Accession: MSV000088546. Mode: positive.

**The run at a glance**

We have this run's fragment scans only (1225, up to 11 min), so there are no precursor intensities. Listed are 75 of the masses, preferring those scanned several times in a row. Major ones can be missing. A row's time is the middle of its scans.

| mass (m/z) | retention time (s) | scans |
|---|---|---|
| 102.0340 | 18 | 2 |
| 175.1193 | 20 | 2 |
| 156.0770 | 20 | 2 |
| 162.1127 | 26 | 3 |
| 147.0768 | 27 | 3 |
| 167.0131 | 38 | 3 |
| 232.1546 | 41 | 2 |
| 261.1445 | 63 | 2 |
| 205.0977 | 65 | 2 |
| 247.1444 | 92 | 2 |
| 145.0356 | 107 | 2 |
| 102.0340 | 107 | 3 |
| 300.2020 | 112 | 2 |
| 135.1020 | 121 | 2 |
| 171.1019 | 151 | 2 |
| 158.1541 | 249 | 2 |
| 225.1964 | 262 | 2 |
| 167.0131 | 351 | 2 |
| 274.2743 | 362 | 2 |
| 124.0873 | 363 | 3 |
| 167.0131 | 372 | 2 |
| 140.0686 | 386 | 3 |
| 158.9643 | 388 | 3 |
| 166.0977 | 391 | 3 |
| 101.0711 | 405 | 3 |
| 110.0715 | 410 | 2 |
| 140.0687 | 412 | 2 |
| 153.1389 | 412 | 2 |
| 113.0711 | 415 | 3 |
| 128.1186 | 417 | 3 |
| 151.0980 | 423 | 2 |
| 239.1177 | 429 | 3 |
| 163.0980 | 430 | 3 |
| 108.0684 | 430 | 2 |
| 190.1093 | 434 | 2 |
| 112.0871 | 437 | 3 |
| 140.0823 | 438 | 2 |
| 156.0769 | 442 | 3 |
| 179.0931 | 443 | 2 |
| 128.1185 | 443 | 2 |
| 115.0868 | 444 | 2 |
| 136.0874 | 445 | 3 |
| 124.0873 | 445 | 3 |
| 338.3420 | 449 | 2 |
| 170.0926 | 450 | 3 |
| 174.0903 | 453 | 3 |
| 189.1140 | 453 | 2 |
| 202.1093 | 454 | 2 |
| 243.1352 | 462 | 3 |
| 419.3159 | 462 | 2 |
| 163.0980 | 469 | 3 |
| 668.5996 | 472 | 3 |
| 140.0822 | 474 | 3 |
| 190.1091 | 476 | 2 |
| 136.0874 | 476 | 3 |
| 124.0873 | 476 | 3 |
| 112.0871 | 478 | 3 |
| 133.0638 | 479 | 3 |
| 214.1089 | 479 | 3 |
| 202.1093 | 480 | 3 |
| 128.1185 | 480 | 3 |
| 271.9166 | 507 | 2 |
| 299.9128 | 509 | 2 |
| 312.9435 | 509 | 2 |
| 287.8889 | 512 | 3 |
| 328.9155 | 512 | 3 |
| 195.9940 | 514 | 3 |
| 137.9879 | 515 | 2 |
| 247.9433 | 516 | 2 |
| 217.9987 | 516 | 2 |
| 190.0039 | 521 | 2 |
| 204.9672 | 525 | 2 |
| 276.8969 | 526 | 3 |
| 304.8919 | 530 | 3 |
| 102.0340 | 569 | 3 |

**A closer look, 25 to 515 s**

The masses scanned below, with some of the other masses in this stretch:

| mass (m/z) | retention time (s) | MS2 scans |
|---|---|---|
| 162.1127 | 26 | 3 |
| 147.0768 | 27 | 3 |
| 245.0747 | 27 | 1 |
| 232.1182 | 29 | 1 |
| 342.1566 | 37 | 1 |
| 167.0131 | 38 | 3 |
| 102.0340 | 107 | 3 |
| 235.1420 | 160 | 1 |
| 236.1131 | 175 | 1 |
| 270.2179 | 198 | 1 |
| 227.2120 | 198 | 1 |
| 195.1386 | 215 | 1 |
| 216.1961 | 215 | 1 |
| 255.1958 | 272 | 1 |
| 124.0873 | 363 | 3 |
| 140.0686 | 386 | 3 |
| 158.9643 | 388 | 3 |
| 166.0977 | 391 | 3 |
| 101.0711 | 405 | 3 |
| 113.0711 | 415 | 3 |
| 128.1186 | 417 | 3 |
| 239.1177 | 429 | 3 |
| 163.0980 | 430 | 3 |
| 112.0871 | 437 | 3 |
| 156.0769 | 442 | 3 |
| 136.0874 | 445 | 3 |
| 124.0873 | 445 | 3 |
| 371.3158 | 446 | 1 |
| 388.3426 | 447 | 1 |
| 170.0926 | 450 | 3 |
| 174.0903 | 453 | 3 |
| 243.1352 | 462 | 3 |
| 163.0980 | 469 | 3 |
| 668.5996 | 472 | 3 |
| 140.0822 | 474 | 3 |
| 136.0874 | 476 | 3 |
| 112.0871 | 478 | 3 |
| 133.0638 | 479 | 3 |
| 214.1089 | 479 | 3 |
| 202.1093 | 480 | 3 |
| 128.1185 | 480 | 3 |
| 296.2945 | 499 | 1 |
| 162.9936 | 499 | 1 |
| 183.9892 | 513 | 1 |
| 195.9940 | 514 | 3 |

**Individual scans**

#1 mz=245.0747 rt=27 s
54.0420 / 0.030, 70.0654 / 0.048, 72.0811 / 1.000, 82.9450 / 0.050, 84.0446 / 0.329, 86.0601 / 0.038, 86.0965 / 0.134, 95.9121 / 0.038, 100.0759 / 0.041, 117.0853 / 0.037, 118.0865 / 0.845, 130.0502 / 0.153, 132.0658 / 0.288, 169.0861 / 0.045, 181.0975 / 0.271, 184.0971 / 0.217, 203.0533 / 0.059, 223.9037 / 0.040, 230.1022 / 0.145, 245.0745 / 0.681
C7H14N2NaO6+; most likely C7H14N2O6 as [M+Na]+. No structure assigned. Likely class: Organooxygen compounds. This ion alone may not settle the call.
Fragment ions:
70.0654 C4H8N+
72.0811 C4H10N+
84.0446 C4H6NO+
86.0965 C5H12N+
100.0759 C5H10NO+
118.0865 C5H12NO2+
130.0502 C5H8NO3+
132.0658 C5H10NO3+
203.0533 C6H12NaO6+
245.0745 C7H14N2NaO6+ precursor

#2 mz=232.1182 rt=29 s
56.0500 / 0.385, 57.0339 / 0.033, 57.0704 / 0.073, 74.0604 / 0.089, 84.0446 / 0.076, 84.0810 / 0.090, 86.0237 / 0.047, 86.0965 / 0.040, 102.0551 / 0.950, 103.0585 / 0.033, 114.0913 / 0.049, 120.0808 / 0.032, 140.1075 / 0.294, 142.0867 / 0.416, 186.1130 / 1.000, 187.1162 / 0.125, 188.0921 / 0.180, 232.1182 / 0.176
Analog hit: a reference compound | CCC(NC(C(=O)O)C(C)O)C(=O)O | [M+H]+ | delta +26.0157 | +C2H2. Likely C10H17NO5, observed as [M+H]+. Treat the relationship as a lead only.
Fragment ions:
56.0500 C3H6N+
74.0604 C3H8NO+
102.0551 C4H8NO2+
114.0913 C6H12NO+
140.1075 C8H14NO+
142.0867 C7H12NO2+
186.1130 C9H16NO3+
188.0921 C8H14NO4+
232.1182 C10H18NO5+ precursor

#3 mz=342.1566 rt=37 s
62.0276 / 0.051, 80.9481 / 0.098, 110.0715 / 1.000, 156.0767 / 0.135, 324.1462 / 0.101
Tentative composition C17H20N5O3+.
Fragment ions:
110.0715 C5H8N3+
156.0767 C6H10N3O2+
324.1462 C17H18N5O2+

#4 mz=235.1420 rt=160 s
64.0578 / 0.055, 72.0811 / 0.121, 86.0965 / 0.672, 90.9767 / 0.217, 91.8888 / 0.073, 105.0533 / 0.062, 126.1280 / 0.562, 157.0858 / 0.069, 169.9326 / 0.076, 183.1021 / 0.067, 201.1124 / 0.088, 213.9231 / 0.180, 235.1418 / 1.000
The ion is C11H20N2NaO2+. This ion alone may not settle the call.
Fragment ions:
72.0811 C4H10N+
86.0965 C5H12N+
126.1280 C8H16N+
235.1418 C11H20N2NaO2+ precursor

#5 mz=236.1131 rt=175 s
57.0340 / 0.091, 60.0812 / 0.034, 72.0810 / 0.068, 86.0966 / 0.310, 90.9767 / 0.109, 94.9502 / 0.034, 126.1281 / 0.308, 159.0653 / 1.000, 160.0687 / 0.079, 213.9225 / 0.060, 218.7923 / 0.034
The ion is C9H18NO6+.
Fragment ions:
57.0340 C3H5O+
159.0653 C7H11O4+

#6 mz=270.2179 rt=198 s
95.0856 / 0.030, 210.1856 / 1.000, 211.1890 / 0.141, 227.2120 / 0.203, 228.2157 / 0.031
C14H28N3O2+; most likely C14H27N3O2 as [M+H]+. No structure assigned.
Fragment ions:
210.1856 C13H24NO+
227.2120 C13H27N2O+

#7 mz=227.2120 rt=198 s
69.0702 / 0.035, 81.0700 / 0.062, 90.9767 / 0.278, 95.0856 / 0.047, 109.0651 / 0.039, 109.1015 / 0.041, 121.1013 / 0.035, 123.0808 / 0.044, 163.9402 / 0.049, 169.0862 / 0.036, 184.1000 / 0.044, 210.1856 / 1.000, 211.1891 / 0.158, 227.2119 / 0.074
Tentative composition C13H27N2O+.
Fragment ions:
81.0700 C6H9+
95.0856 C7H11+
109.1015 C8H13+
123.0808 C8H11O+
210.1856 C13H24NO+
227.2119 C13H27N2O+ precursor

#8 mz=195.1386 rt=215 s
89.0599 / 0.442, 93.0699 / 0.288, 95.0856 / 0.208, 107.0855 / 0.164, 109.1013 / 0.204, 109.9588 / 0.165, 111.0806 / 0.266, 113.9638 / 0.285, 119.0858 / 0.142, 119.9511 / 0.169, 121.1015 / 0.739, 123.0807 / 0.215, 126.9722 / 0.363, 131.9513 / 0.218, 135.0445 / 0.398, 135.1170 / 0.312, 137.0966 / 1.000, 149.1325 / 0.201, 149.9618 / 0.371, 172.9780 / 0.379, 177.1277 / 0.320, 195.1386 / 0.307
The ion is C12H19O2+.
Fragment ions:
93.0699 C7H9+
95.0856 C7H11+
107.0855 C8H11+
109.1013 C8H13+
111.0806 C7H11O+
119.0858 C9H11+
121.1015 C9H13+
123.0807 C8H11O+
135.1170 C10H15+
137.0966 C9H13O+
149.1325 C11H17+
177.1277 C12H17O+
195.1386 C12H19O2+ precursor

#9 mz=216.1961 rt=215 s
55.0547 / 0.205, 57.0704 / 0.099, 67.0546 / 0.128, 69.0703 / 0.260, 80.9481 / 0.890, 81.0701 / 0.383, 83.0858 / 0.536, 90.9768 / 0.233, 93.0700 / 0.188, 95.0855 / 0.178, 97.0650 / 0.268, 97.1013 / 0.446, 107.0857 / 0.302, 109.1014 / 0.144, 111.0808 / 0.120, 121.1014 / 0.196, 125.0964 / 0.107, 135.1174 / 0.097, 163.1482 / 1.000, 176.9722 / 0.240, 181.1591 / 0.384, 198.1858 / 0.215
The ion is C12H26NO2+.
Possible structures for C12H25NO2 [M+H]+ (probability):
12-hydroxydodecanamide, NC(=O)CCCCCCCCCCCO (0.15)
3-hydroxydodecanamide, CCCCCCCCCC(O)CC(N)=O (0.07)
none of these (0.78)
Fragment ions:
55.0547 C4H7+
57.0704 C4H9+
67.0546 C5H7+
69.0703 C5H9+
81.0701 C6H9+
83.0858 C6H11+
93.0700 C7H9+
95.0855 C7H11+
97.0650 C6H9O+
97.1013 C7H13+
107.0857 C8H11+
109.1014 C8H13+
111.0808 C7H11O+
121.1014 C9H13+
135.1174 C10H15+
163.1482 C12H19+
181.1591 C12H21O+
198.1858 C12H24NO+

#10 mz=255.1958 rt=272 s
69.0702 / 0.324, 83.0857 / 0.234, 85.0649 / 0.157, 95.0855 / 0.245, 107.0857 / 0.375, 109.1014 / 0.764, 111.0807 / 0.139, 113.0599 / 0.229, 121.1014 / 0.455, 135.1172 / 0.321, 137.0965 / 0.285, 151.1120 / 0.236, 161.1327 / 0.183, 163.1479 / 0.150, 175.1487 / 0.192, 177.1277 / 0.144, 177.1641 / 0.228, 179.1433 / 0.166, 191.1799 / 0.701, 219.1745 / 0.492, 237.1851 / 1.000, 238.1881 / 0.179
The ion is C15H27O3+.
Fragment ions:
69.0702 C5H9+
83.0857 C6H11+
85.0649 C5H9O+
95.0855 C7H11+
107.0857 C8H11+
109.1014 C8H13+
111.0807 C7H11O+
113.0599 C6H9O2+
121.1014 C9H13+
135.1172 C10H15+
137.0965 C9H13O+
151.1120 C10H15O+
161.1327 C12H17+
163.1479 C12H19+
175.1487 C13H19+
177.1277 C12H17O+
177.1641 C13H21+
179.1433 C12H19O+
191.1799 C14H23+
219.1745 C15H23O+
237.1851 C15H25O2+

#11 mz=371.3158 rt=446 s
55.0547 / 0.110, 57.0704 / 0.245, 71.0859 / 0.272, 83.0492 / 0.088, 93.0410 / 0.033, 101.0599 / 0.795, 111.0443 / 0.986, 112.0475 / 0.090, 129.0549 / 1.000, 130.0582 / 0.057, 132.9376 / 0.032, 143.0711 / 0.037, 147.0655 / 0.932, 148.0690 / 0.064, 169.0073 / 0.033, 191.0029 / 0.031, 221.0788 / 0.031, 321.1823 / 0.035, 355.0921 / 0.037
Level 2: Di(2-ethylhexyl) adipate | C22H42O4 | [M+H]+ | CCCCC(CC)COC(=O)CCCCC(=O)OCC(CC)CCCC.
Fragment ions:
55.0547 C4H7+
57.0704 C4H9+
71.0859 C5H11+
83.0492 C5H7O+
101.0599 C5H9O2+
111.0443 C6H7O2+
129.0549 C6H9O3+
147.0655 C6H11O4+

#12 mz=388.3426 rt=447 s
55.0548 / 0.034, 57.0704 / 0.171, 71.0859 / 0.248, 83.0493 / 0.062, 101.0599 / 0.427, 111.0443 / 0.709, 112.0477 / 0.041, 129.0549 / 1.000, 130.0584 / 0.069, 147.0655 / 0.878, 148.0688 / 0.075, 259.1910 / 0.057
Appears at about the same time as scan 11, and together they fit one molecule, C22H42O4, as [M+H]+ there and [M+NH4]+ here. That would make the ion C22H46NO4+.
Fragment ions:
57.0704 C4H9+
71.0859 C5H11+
83.0493 C5H7O+
101.0599 C5H9O2+
111.0443 C6H7O2+
129.0549 C6H9O3+
147.0655 C6H11O4+
259.1910 C14H27O4+

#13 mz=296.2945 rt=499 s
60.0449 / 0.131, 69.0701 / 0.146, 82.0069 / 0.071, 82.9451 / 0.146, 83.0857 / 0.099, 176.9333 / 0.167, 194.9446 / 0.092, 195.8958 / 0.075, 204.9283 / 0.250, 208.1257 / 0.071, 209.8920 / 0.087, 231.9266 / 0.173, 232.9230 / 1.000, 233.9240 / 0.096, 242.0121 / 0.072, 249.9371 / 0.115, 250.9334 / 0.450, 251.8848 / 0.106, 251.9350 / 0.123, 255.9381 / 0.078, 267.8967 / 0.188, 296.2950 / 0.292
Low-mass fragments fit 83.0857 C6H11+, 69.0701 C5H9+, 60.0449 C2H6NO+.

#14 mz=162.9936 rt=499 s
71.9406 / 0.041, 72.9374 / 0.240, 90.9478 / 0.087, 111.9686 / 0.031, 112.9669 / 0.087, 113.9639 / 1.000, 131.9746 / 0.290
Reads as inorganic or metal-containing ion.

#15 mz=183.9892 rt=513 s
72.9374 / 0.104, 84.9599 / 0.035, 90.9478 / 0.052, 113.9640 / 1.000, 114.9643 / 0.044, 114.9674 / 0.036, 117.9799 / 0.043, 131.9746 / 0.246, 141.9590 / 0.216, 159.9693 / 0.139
Reads as inorganic or metal-containing ion.

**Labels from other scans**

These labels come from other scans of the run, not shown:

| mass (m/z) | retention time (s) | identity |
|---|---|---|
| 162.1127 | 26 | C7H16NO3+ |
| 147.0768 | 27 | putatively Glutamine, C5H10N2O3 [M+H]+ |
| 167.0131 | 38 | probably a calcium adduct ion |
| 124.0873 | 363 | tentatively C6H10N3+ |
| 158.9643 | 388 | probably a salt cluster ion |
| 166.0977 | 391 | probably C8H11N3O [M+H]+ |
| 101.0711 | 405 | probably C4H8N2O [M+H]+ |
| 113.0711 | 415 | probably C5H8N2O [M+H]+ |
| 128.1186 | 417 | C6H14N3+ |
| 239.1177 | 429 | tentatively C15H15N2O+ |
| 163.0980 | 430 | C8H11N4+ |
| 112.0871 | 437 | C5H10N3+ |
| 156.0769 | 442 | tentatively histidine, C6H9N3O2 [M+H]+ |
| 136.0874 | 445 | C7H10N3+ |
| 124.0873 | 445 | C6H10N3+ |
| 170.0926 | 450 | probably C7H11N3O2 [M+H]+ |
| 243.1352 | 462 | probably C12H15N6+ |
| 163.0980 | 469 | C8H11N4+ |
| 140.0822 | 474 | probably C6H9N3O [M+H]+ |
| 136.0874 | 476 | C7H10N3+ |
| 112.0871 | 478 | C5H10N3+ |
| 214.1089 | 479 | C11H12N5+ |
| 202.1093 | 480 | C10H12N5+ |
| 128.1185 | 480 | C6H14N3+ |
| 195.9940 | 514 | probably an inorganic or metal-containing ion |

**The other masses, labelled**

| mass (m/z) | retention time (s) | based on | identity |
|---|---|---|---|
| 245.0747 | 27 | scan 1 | probably C7H14N2O6 [M+Na]+ |
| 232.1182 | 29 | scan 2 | probably C10H17NO5 [M+H]+ |
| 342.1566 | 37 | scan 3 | tentatively C17H20N5O3+ |
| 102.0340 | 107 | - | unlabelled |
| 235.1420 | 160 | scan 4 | probably C11H20N2NaO2+ |
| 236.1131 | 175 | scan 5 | C9H18NO6+ |
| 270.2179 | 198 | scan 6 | probably C14H27N3O2 [M+H]+ |
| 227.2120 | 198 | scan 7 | tentatively C13H27N2O+ |
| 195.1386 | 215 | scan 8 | C12H19O2+ |
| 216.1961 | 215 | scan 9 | C12H26NO2+ |
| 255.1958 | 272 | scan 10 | C15H27O3+ |
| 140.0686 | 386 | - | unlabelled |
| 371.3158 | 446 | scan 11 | putatively Di(2-ethylhexyl) adipate, C22H42O4 [M+H]+, usually a lab contaminant |
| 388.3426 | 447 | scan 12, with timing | probably [M+NH4]+ of the molecule that gives 371.3158 (putatively Di(2-ethylhexyl) adipate), usually a lab contaminant |
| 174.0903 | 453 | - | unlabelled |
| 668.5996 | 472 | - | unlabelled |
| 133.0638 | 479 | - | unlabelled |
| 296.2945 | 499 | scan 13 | unlabelled |
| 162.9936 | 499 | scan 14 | probably an inorganic or metal-containing ion |
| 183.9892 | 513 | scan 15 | probably an inorganic or metal-containing ion |

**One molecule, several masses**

- At 446 s, 2 masses probably come from one molecule, putatively Di(2-ethylhexyl) adipate (C22H42O4), usually a lab contaminant: 371.3158 [M+H]+ and 388.3426 [M+NH4]+.